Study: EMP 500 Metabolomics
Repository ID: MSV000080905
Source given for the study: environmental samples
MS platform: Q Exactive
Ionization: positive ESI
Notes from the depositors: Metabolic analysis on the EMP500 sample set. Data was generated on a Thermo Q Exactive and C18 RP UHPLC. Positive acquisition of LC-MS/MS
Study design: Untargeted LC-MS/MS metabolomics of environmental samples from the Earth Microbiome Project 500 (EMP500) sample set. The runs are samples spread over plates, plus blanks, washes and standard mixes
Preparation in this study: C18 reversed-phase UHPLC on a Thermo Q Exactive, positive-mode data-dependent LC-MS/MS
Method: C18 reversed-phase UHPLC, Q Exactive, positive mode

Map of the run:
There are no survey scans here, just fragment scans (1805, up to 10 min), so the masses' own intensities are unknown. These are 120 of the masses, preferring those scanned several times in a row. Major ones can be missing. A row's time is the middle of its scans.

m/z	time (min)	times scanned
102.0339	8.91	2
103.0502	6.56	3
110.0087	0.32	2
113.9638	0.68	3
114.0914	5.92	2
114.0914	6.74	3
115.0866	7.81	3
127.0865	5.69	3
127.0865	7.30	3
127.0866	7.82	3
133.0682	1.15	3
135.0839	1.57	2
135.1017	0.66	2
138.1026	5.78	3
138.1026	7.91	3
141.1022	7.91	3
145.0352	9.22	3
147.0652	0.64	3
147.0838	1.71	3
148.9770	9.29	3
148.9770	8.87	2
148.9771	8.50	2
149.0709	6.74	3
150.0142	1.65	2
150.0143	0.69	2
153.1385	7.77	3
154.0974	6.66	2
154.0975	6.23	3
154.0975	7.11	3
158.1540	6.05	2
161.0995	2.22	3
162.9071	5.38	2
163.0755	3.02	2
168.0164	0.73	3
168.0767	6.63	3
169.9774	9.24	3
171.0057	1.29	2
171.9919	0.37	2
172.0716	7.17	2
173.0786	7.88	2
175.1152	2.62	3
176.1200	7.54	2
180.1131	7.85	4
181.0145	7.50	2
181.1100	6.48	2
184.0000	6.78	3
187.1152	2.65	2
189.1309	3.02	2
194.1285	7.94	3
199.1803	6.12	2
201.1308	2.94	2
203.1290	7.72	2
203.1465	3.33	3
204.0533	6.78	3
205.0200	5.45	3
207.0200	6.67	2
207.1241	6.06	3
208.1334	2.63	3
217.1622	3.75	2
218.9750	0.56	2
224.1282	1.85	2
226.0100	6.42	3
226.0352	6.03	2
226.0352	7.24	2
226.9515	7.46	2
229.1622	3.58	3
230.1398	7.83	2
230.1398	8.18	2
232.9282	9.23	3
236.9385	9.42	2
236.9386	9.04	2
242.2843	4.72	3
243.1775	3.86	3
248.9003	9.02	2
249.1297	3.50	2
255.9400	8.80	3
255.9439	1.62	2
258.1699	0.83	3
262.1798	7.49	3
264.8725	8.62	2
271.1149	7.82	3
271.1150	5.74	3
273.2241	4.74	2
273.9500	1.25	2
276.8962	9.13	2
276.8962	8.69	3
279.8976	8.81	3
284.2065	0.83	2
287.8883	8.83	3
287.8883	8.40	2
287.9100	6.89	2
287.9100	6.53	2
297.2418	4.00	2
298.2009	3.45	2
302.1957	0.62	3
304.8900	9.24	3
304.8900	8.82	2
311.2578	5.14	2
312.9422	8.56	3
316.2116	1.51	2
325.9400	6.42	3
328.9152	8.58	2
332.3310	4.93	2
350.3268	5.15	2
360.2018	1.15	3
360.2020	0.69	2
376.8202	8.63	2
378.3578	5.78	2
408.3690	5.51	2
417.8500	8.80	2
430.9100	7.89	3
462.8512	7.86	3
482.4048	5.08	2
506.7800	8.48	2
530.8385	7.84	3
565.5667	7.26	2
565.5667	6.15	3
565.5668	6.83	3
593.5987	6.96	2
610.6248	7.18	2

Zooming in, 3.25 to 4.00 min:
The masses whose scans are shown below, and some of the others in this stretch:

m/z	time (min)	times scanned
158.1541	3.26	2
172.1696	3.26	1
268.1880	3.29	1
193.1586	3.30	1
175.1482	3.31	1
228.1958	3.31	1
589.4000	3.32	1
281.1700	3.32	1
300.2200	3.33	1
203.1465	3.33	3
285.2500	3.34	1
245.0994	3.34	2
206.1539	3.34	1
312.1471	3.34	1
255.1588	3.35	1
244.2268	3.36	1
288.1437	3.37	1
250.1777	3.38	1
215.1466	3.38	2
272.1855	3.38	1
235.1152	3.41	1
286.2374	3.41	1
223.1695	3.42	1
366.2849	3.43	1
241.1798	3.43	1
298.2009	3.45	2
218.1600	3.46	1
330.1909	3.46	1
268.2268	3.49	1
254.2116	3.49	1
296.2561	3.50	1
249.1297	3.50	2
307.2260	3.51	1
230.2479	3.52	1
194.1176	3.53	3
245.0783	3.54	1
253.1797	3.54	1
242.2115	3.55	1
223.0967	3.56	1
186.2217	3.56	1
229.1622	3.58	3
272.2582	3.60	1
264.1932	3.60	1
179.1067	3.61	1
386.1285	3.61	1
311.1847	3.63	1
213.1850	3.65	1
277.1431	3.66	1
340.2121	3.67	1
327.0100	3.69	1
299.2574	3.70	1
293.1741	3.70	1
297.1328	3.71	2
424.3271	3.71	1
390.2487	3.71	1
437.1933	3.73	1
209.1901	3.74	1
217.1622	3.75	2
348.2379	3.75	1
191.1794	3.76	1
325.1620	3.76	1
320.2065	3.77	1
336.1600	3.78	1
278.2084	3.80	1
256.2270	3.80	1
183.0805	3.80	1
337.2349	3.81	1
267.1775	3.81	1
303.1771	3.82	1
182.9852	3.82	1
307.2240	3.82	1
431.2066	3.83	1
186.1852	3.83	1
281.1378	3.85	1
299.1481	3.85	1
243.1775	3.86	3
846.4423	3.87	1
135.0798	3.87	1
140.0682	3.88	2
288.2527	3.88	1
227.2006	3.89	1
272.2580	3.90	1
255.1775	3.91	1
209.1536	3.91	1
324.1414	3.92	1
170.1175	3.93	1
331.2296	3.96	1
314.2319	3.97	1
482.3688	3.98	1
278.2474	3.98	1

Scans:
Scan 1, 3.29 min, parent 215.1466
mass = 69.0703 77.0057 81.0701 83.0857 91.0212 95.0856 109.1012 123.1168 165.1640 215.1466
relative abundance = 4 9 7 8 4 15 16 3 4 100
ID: Likely formula C12H22OS ([M+H]+, ion C12H23OS+). Confidence 0.91.
Peak formulas, by exact mass:
  69.0703: C5H9+
  77.0057: C2H5OS+
  81.0701: C6H9+
  83.0857: C6H11+
  91.0212: C3H7OS+
  95.0856: C7H11+
  109.1012: C8H13+
  123.1168: C9H15+
  165.1640: C12H21+
  215.1466: C12H23OS+ (precursor)

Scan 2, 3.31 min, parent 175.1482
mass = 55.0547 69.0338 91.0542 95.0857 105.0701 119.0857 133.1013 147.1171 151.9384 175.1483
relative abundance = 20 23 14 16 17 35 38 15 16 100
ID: Ion formula C13H19+; adduct and structure open. May be an in-source fragment. Confidence 0.99.
Peak formulas, by exact mass:
  55.0547: C4H7+
  91.0542: C7H7+
  95.0857: C7H11+
  105.0701: C8H9+
  119.0857: C9H11+
  133.1013: C10H13+
  147.1171: C11H15+
  175.1483: C13H19+ (precursor)

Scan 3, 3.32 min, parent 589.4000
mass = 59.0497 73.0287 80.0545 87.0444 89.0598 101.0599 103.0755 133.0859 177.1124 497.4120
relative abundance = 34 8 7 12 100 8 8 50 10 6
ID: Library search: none. Formula: undetermined. By mass alone: 101.0599 C5H9O2+, 89.0598 C4H9O2+, 87.0444 C4H7O2+, 73.0287 C3H5O2+, 59.0497 C3H7O+. Commonly read as 89.0598 (polyethylene glycol unit), though other structures fit.

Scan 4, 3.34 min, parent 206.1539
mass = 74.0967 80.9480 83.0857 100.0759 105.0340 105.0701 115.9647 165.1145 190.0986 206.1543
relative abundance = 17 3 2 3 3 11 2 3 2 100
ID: Likely formula C13H19NO ([M+H]+, ion C13H20NO+). Confidence 0.96.
Peak formulas, by exact mass:
  74.0967: C4H12N+
  83.0857: C6H11+
  100.0759: C5H10NO+
  105.0340: C7H5O+
  105.0701: C8H9+
  165.1145: C10H15NO+•
  206.1543: C13H20NO+ (precursor)

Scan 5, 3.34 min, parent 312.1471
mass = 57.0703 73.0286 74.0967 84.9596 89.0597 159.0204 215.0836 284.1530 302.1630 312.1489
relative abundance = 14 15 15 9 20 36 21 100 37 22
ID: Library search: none. Formula: undetermined. Losses from the precursor: CO to 284.1530. By mass alone: 89.0597 C4H9O2+, 74.0967 C4H12N+, 73.0286 C3H5O2+, 57.0703 C4H9+. Commonly read as 89.0597 (polyethylene glycol unit), though other structures fit.

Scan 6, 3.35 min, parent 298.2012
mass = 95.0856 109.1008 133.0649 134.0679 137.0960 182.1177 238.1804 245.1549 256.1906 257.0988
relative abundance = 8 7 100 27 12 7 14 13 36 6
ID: Ion formula C16H28NO4+; adduct and structure open. Confidence 0.99.
Peak formulas, by exact mass:
  95.0856: C7H11+
  109.1008: C8H13+
  133.0649: C9H9O+
  137.0960: C9H13O+
  182.1177: C10H16NO2+
  238.1804: C14H24NO2+
  245.1549: C16H21O2+
  256.1906: C14H26NO3+

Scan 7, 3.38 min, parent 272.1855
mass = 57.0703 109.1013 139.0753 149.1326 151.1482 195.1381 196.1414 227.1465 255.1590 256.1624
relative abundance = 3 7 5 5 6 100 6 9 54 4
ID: Ion formula C14H26NO4+; adduct and structure open. Confidence 1.00.
Peak formulas, by exact mass:
  109.1013: C8H13+
  139.0753: C8H11O2+
  149.1326: C11H17+
  151.1482: C11H19+
  195.1381: C12H19O2+
  255.1590: C14H23O4+

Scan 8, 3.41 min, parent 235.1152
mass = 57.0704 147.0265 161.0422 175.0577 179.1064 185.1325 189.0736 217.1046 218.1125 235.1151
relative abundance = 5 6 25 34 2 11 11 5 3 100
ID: Ion formula C14H19OS+; adduct and structure open. Confidence 0.99.
Peak formulas, by exact mass:
  57.0704: C4H9+
  147.0265: C9H7S+
  161.0422: C10H9S+
  175.0577: C11H11S+
  185.1325: C14H17+
  189.0736: C12H13S+
  217.1046: C14H17S+
  235.1151: C14H19OS+ (precursor)

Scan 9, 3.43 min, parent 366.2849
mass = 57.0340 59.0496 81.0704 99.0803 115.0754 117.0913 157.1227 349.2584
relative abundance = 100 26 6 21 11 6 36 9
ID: Likely formula C18H36O6 ([M+NH4]+, ion C18H40NO6+). Confidence 0.99.
Chance of each structure for C18H36O6 [M+NH4]+:
  38% C=CCOCC(C)OCC(C)OCC(C)OCC(C)OCC(C)O
  17% C=CCOC(C)COC(C)COC(C)COC(C)COC(C)CO
  16% CC1COC(C)COC(C)COC(C)COC(C)COC(C)CO1
  29% other
Peak formulas, by exact mass:
  57.0340: C3H5O+
  59.0496: C3H7O+
  81.0704: C6H9+
  99.0803: C6H11O+
  115.0754: C6H11O2+
  117.0913: C6H13O2+
  157.1227: C9H17O2+
  349.2584: C18H37O6+

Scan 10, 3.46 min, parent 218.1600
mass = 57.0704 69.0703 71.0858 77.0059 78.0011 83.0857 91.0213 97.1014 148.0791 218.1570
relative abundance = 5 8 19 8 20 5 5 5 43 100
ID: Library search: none. Formula: undetermined.

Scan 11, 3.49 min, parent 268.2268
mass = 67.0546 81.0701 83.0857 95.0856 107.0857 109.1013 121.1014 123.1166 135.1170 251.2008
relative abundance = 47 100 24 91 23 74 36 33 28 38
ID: Ion formula C16H30NO2+; adduct and structure open. Confidence 0.98.
Peak formulas, by exact mass:
  67.0546: C5H7+
  81.0701: C6H9+
  83.0857: C6H11+
  95.0856: C7H11+
  107.0857: C8H11+
  109.1013: C8H13+
  121.1014: C9H13+
  123.1166: C9H15+
  135.1170: C10H15+
  251.2008: C16H27O2+

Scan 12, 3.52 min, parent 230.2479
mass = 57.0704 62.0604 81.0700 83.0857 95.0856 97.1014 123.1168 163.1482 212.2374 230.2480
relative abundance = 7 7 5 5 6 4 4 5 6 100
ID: Ion formula probably C14H32NO+. Confidence 0.89.
Peak formulas, by exact mass:
  57.0704: C4H9+
  62.0604: C2H8NO+
  81.0700: C6H9+
  83.0857: C6H11+
  95.0856: C7H11+
  97.1014: C7H13+
  123.1168: C9H15+
  212.2374: C14H30N+
  230.2480: C14H32NO+ (precursor)

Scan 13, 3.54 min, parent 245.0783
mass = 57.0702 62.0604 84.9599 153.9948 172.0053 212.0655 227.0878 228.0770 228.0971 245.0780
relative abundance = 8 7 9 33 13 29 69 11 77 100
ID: Ion formula C12H14NaO4+; adduct and structure open. This ion alone may not settle the call.

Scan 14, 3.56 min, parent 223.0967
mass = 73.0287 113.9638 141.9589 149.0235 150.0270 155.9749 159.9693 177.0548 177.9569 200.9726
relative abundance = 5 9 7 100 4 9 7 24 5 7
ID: [M+H]+ of C12H14O4: Diethyl phthalate, CCOC(=O)c1ccccc1C(=O)OCC. Confidence 0.94.
Chance of each structure for C12H14O4 [M+H]+:
  94% Diethyl phthalate, CCOC(=O)c1ccccc1C(=O)OCC
  6% other
Peak formulas, by exact mass:
  73.0287: C3H5O2+
  149.0235: C8H5O3+
  177.0548: C10H9O3+

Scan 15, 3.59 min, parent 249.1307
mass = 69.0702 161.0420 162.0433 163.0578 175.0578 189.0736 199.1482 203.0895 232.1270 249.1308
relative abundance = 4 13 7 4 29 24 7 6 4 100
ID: Ion formula C15H21OS+; adduct and structure open. Confidence 0.99.
Peak formulas, by exact mass:
  69.0702: C5H9+
  161.0420: C10H9S+
  163.0578: C10H11S+
  175.0578: C11H11S+
  189.0736: C12H13S+
  199.1482: C15H19+
  203.0895: C13H15S+
  232.1270: C15H20S+•
  249.1308: C15H21OS+ (precursor)

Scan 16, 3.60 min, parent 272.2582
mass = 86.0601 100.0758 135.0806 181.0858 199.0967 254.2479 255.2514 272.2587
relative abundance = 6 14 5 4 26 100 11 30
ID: Likely formula C16H33NO2 ([M+H]+, ion C16H34NO2+). Confidence 0.95.
Peak formulas, by exact mass:
  86.0601: C4H8NO+
  100.0758: C5H10NO+
  254.2479: C16H32NO+
  272.2587: C16H34NO2+ (precursor)

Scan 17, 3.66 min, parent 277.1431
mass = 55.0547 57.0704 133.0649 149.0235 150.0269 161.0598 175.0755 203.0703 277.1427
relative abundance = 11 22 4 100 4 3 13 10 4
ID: Ion formula C16H21O4+; adduct and structure open. Confidence 1.00.
Peak formulas, by exact mass:
  55.0547: C4H7+
  57.0704: C4H9+
  149.0235: C8H5O3+
  175.0755: C11H11O2+
  203.0703: C12H11O3+
  277.1427: C16H21O4+ (precursor)

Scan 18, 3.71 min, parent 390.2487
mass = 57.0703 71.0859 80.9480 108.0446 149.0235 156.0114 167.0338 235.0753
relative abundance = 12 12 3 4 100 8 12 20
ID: Ion formula probably C19H36NO7+. This scan alone may not settle the call. Confidence 0.80.
Peak formulas, by exact mass:
  57.0703: C4H9+
  71.0859: C5H11+
  149.0235: C8H5O3+
  167.0338: C8H7O4+

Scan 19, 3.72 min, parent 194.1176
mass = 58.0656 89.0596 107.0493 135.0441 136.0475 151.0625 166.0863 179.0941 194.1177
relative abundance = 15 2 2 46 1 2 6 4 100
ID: Likely formula C11H16NO2 ([M]+, ion C11H16NO2+). Confidence 0.86.
Chance of each structure for C11H16NO2 [M]+:
  57% (4-carboxyphenyl)methyl-trimethylazanium, C[N+](C)(C)Cc1ccc(C(=O)O)cc1
  6% (3-carboxyphenyl)methyl-trimethylazanium, C[N+](C)(C)Cc1cccc(C(=O)O)c1
  37% other
Peak formulas, by exact mass:
  58.0656: C3H8N+
  107.0493: C7H7O+
  135.0441: C8H7O2+
  166.0863: C9H12NO2+
  194.1177: C11H16NO2+ (precursor)

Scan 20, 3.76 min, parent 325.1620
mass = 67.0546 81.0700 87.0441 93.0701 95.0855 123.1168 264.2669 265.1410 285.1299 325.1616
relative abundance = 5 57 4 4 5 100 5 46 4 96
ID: Likely formula C15H26O6 ([M+Na]+, ion C15H26NaO6+). Confidence 0.96. Class: Carboxylic acids and derivatives.
Chance of each structure for C15H26O6 [M+Na]+:
  5% (3,6-diacetyloxy-2,4-dimethylheptyl) acetate, CC(=O)OCC(C)C(OC(C)=O)C(C)CC(C)OC(C)=O
  4% [(3R,4S,6R)-4,6-diacetyloxy-7-methyloctan-3-yl] acetate, CCC(OC(C)=O)C(CC(OC(C)=O)C(C)C)OC(C)=O
  3% CCCCCC(OC(C)=O)C(CCOC(C)=O)OC(C)=O (in silico)
  88% other
Peak formulas, by exact mass:
  67.0546: C5H7+
  81.0700: C6H9+
  95.0855: C7H11+
  123.1168: C9H15+
  265.1410: C13H22NaO4+
  325.1616: C15H26NaO6+ (precursor)

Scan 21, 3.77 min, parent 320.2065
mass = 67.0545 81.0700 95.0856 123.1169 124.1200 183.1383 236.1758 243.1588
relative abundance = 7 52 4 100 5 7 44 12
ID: Elutes with scan 20, and together they fit one molecule, C15H26O6, as [M+Na]+ there and [M+NH4]+ here. The ion is then C15H30NO6+.
Chance of each structure for C15H26O6 [M+NH4]+:
  32% 2,2-bis(acetyloxymethyl)heptyl acetate, CCCCCC(COC(C)=O)(COC(C)=O)COC(C)=O
  4% (6,7-diacetyloxy-5-ethylheptyl) acetate, CCC(CCCCOC(C)=O)C(COC(C)=O)OC(C)=O
  4% CCCCCCC(OC(C)=O)C(COC(C)=O)OC(C)=O (in silico)
  60% other
Peak formulas, by exact mass:
  67.0545: C5H7+
  81.0700: C6H9+
  123.1169: C9H15+
  183.1383: C11H19O2+
  243.1588: C13H23O4+

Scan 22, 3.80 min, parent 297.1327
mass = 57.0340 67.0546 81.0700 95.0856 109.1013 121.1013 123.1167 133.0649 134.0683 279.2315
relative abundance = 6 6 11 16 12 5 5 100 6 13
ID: Likely formula C15H20O6 ([M+H]+, ion C15H21O6+). Confidence 0.73.
Peak formulas, by exact mass:
  57.0340: C3H5O+
  67.0546: C5H7+
  81.0700: C6H9+
  95.0856: C7H11+
  109.1013: C8H13+
  121.1013: C9H13+
  123.1167: C9H15+
  133.0649: C9H9O+

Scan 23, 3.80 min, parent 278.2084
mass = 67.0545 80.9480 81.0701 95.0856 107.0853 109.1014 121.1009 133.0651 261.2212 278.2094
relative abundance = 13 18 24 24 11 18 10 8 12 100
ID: Ion formula probably C15H29NNaO2+. This ion alone may not settle the call. Confidence 0.61.
Peak formulas, by exact mass:
  67.0545: C5H7+
  81.0701: C6H9+
  95.0856: C7H11+
  107.0853: C8H11+
  109.1014: C8H13+
  121.1009: C9H13+
  278.2094: C15H29NNaO2+ (precursor)

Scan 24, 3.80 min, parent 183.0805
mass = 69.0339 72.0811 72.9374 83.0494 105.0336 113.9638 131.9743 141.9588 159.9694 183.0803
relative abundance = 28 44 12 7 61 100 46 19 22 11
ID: Ion formula C13H11O+; adduct and structure open. Some main peaks are unassigned, so the spectrum may be mixed.

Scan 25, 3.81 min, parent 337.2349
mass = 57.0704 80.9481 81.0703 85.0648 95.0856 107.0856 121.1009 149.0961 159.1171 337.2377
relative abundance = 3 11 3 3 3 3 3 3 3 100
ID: Ion formula probably C20H33O4+. This scan alone may not settle the call. Confidence 0.84.
Peak formulas, by exact mass:
  57.0704: C4H9+
  81.0703: C6H9+
  85.0648: C5H9O+
  95.0856: C7H11+
  107.0856: C8H11+
  121.1009: C9H13+
  149.0961: C10H13O+
  159.1171: C12H15+
  337.2377: C20H33O4+ (precursor)

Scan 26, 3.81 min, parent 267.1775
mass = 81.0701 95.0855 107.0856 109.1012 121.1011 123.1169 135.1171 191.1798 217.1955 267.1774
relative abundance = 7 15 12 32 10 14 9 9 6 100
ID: Ion formula probably C16H27OS+. This scan alone may not settle the call. Confidence 0.81.
Peak formulas, by exact mass:
  81.0701: C6H9+
  95.0855: C7H11+
  107.0856: C8H11+
  109.1012: C8H13+
  121.1011: C9H13+
  123.1169: C9H15+
  135.1171: C10H15+
  191.1798: C14H23+
  217.1955: C16H25+
  267.1774: C16H27OS+ (precursor)

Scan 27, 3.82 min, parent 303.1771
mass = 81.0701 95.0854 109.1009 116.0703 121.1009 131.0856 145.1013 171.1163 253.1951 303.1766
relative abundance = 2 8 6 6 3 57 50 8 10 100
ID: Ion formula probably C19H27OS+. Confidence 0.59.
Peak formulas, by exact mass:
  81.0701: C6H9+
  95.0854: C7H11+
  109.1009: C8H13+
  121.1009: C9H13+
  131.0856: C10H11+
  145.1013: C11H13+
  171.1163: C13H15+
  253.1951: C19H25+
  303.1766: C19H27OS+ (precursor)

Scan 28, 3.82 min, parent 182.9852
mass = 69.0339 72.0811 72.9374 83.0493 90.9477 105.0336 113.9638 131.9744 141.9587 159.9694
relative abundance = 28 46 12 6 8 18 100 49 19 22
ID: Reads as iron adduct ion (FeC5H7N2O2+). Confidence 0.82.

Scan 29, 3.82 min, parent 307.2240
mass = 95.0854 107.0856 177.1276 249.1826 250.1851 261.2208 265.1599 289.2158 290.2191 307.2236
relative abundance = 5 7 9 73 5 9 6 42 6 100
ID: Ion formula C17H32NaO3+; adduct and structure open. This ion alone may not settle the call. Confidence 0.98.
Peak formulas, by exact mass:
  95.0854: C7H11+
  107.0856: C8H11+
  249.1826: C14H26NaO2+
  307.2236: C17H32NaO3+ (precursor)

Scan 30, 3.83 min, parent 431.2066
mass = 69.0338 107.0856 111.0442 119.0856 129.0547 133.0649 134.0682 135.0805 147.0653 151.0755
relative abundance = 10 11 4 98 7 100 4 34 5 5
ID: Ion formula probably C24H31O7+. Confidence 0.58.
Peak formulas, by exact mass:
  69.0338: C4H5O+
  107.0856: C8H11+
  111.0442: C6H7O2+
  119.0856: C9H11+
  129.0547: C6H9O3+
  133.0649: C9H9O+
  135.0805: C9H11O+
  147.0653: C6H11O4+
  151.0755: C9H11O2+

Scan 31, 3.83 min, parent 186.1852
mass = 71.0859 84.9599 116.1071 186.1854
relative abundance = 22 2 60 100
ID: Likely formula C11H23NO ([M+H]+, ion C11H24NO+). Confidence 0.97.
Chance of each structure for C11H23NO [M+H]+:
  12% CCC(C)CNC(=O)C(C)C(C)C (in silico)
  8% N-[(2S)-2-methylbutyl]hexanamide, CCCCCC(=O)NCC(C)CC
  8% 3-methyl-N-(2-methylbutyl)pentanamide, CCC(C)CNC(=O)CC(C)CC
  7% N-pentylhexanamide, CCCCCNC(=O)CCCCC
  65% other
Peak formulas, by exact mass:
  71.0859: C5H11+
  116.1071: C6H14NO+
  186.1854: C11H24NO+ (precursor)

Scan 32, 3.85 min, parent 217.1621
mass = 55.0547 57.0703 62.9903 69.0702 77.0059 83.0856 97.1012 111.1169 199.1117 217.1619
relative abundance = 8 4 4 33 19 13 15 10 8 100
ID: Likely formula C12H24OS ([M+H]+, ion C12H25OS+). Confidence 0.90.
Chance of each structure for C12H24OS [M+H]+:
  10% CCCCCCCCCCCC=S=O (in silico)
  90% other
Peak formulas, by exact mass:
  55.0547: C4H7+
  57.0703: C4H9+
  62.9903: CH3OS+
  69.0702: C5H9+
  77.0059: C2H5OS+
  83.0856: C6H11+
  97.1012: C7H13+
  111.1169: C8H15+
  217.1619: C12H25OS+ (precursor)

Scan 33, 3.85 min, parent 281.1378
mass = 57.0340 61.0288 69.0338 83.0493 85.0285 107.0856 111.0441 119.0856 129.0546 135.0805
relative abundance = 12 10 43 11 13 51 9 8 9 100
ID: Ion formula C15H21O5+; adduct and structure open. Confidence 1.00.
Chance of each structure for C15H22O6 [M+H-H2O]+:
  27% Cc1ccc(C2OC(CO)C(O)C(C(O)CO)O2)cc1C
  9% Cc1ccc(C2OCC(O)C(C(O)C(O)CO)O2)cc1C
  7% Cc1ccc(C2OCC(O)C(C(O)C(O)CO)O2)c(C)c1
  57% other
Peak formulas, by exact mass:
  57.0340: C3H5O+
  61.0288: C2H5O2+
  69.0338: C4H5O+
  83.0493: C5H7O+
  85.0285: C4H5O2+
  107.0856: C8H11+
  111.0441: C6H7O2+
  119.0856: C9H11+
  129.0546: C6H9O3+
  135.0805: C9H11O+

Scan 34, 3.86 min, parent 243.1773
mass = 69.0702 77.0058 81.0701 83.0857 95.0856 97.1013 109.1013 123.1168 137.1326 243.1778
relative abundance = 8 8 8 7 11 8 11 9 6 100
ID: Likely formula C14H26OS ([M+H]+, ion C14H27OS+). This scan alone may not settle the call. Confidence 0.71.
Peak formulas, by exact mass:
  69.0702: C5H9+
  77.0058: C2H5OS+
  81.0701: C6H9+
  83.0857: C6H11+
  95.0856: C7H11+
  97.1013: C7H13+
  109.1013: C8H13+
  123.1168: C9H15+
  137.1326: C10H17+
  243.1778: C14H27OS+ (precursor)

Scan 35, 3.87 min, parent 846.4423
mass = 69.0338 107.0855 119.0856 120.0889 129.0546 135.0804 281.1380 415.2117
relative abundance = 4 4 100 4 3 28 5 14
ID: Ion formula probably C48H64NO12+. This ion alone may not settle the call. Confidence 0.69.
Peak formulas, by exact mass:
  107.0855: C8H11+
  119.0856: C9H11+
  135.0804: C9H11O+
  281.1380: C15H21O5+
  415.2117: C24H31O6+

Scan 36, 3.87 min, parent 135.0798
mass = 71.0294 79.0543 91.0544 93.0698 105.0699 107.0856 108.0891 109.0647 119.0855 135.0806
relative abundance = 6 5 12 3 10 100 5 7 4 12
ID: Likely formula C9H10O ([M+H]+, ion C9H11O+). Confidence 0.88. Class: Benzene and substituted derivatives.
Chance of each structure for C9H10O [M+H]+:
  15% 3,4-Dimethylbenzaldehyde, Cc1ccc(C=O)cc1C
  7% 2,4-Dimethylbenzaldehyde, Cc1ccc(C=O)c(C)c1
  4% 3,5-Dimethylbenzaldehyde, Cc1cc(C)cc(C=O)c1
  74% other
Peak formulas, by exact mass:
  79.0543: C6H7+
  91.0544: C7H7+
  105.0699: C8H9+
  107.0856: C8H11+
  109.0647: C7H9O+
  135.0806: C9H11O+ (precursor)

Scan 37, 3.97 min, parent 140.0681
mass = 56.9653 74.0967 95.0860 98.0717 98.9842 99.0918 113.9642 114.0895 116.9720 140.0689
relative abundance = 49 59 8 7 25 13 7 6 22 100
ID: Ion formula probably C5H11NNaO2+. This spectrum alone may not be enough to confirm it. Some main peaks are unassigned, so the spectrum may be mixed.

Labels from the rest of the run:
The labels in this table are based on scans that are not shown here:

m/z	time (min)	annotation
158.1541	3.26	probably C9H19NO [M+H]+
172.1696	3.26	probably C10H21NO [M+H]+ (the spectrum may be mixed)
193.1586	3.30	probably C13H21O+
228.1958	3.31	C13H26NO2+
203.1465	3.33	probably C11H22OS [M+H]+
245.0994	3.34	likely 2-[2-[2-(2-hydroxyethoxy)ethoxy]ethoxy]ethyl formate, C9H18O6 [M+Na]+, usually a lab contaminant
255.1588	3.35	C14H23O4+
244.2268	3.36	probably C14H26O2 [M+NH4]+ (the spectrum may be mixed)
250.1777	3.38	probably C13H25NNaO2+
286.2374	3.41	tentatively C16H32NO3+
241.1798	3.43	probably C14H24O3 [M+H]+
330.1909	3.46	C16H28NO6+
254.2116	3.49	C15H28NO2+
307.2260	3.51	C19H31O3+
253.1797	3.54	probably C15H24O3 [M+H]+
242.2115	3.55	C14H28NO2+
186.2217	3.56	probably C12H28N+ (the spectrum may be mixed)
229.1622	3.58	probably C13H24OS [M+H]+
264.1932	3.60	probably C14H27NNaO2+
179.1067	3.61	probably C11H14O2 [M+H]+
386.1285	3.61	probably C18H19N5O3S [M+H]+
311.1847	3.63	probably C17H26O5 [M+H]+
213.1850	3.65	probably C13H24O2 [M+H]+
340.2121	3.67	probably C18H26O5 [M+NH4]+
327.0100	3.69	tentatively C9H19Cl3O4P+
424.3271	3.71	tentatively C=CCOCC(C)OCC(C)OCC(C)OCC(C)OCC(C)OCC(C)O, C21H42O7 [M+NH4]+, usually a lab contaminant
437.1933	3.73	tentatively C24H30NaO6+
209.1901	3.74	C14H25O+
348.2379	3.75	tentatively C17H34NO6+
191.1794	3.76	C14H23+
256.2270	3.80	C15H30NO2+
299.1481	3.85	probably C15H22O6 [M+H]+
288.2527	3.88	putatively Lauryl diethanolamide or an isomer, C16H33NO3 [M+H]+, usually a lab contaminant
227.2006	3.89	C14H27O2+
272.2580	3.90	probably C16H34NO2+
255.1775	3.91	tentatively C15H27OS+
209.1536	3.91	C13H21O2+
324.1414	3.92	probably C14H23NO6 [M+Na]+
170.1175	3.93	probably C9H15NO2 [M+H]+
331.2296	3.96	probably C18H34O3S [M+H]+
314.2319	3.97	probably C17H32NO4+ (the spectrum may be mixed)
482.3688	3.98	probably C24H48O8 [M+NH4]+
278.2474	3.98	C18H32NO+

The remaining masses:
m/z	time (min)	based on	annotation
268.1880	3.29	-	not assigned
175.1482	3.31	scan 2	C13H19+
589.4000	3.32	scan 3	not assigned
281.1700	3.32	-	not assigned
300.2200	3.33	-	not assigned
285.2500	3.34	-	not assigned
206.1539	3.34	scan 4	probably C13H19NO [M+H]+
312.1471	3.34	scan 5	not assigned
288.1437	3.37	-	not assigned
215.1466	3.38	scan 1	probably C12H22OS [M+H]+
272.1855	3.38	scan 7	C14H26NO4+
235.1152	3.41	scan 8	C14H19OS+
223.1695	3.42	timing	probably [M+H-H2O]+ of the molecule that gives 241.1798 (C14H24O3)
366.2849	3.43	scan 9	probably C18H36O6 [M+NH4]+
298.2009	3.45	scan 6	C16H28NO4+
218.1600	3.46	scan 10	not assigned
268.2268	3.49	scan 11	C16H30NO2+
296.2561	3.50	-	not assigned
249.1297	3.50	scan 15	C15H21OS+
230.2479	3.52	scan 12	tentatively C14H32NO+
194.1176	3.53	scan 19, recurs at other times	probably C11H16NO2 [M]+ (perhaps background, or a peak's tail)
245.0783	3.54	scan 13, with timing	probably [M+Na]+ of the molecule that gives 223.0967 (Diethyl phthalate), usually a lab contaminant
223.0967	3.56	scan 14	Diethyl phthalate, C12H14O4 [M+H]+, usually a lab contaminant
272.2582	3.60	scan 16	probably C16H33NO2 [M+H]+
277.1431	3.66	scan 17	C16H21O4+
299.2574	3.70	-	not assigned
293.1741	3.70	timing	probably [M+H-H2O]+ of the molecule that gives 311.1847 (C17H26O5)
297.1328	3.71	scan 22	probably C15H20O6 [M+H]+
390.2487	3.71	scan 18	tentatively C19H36NO7+
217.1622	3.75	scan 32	probably C12H24OS [M+H]+
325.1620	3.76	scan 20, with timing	probably [M+Na]+ of the molecule that gives 320.2065 (C15H26O6)
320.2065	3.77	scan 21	probably C15H26O6 [M+NH4]+
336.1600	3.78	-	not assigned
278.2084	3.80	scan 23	tentatively C15H29NNaO2+
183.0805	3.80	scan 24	probably C13H11O+ (the spectrum may be mixed)
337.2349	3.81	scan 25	tentatively C20H33O4+
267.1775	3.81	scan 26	tentatively C16H27OS+
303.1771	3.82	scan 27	tentatively C19H27OS+
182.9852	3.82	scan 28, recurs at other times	probably an iron adduct ion (perhaps background, or a peak's tail)
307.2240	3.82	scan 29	probably C17H32NaO3+
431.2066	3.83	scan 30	tentatively C24H31O7+
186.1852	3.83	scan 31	probably C11H23NO [M+H]+
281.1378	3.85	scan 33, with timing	probably [M+H-H2O]+ of the molecule that gives 299.1481 (C15H22O6)
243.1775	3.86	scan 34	probably C14H26OS [M+H]+
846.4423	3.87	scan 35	tentatively C48H64NO12+
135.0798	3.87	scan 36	probably C9H10O [M+H]+
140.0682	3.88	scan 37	tentatively C5H11NNaO2+ (the spectrum may be mixed)

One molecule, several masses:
- At 3.43 min, 2 masses probably come from one molecule, C14H24O3: 241.1798 [M+H]+ and 223.1695 [M+H-H2O]+.
- At 3.56 min, 2 masses probably come from one molecule, Diethyl phthalate (C12H14O4), usually a lab contaminant: 223.0967 [M+H]+ and 245.0783 [M+Na]+.
- At 3.63 min, 2 masses probably come from one molecule, C17H26O5: 311.1847 [M+H]+ and 293.1741 [M+H-H2O]+.
- At 3.77 min, 2 masses probably come from one molecule, C15H26O6: 320.2065 [M+NH4]+ and 325.1620 [M+Na]+.
- At 3.85 min, 2 masses probably come from one molecule, C15H22O6: 299.1481 [M+H]+ and 281.1378 [M+H-H2O]+.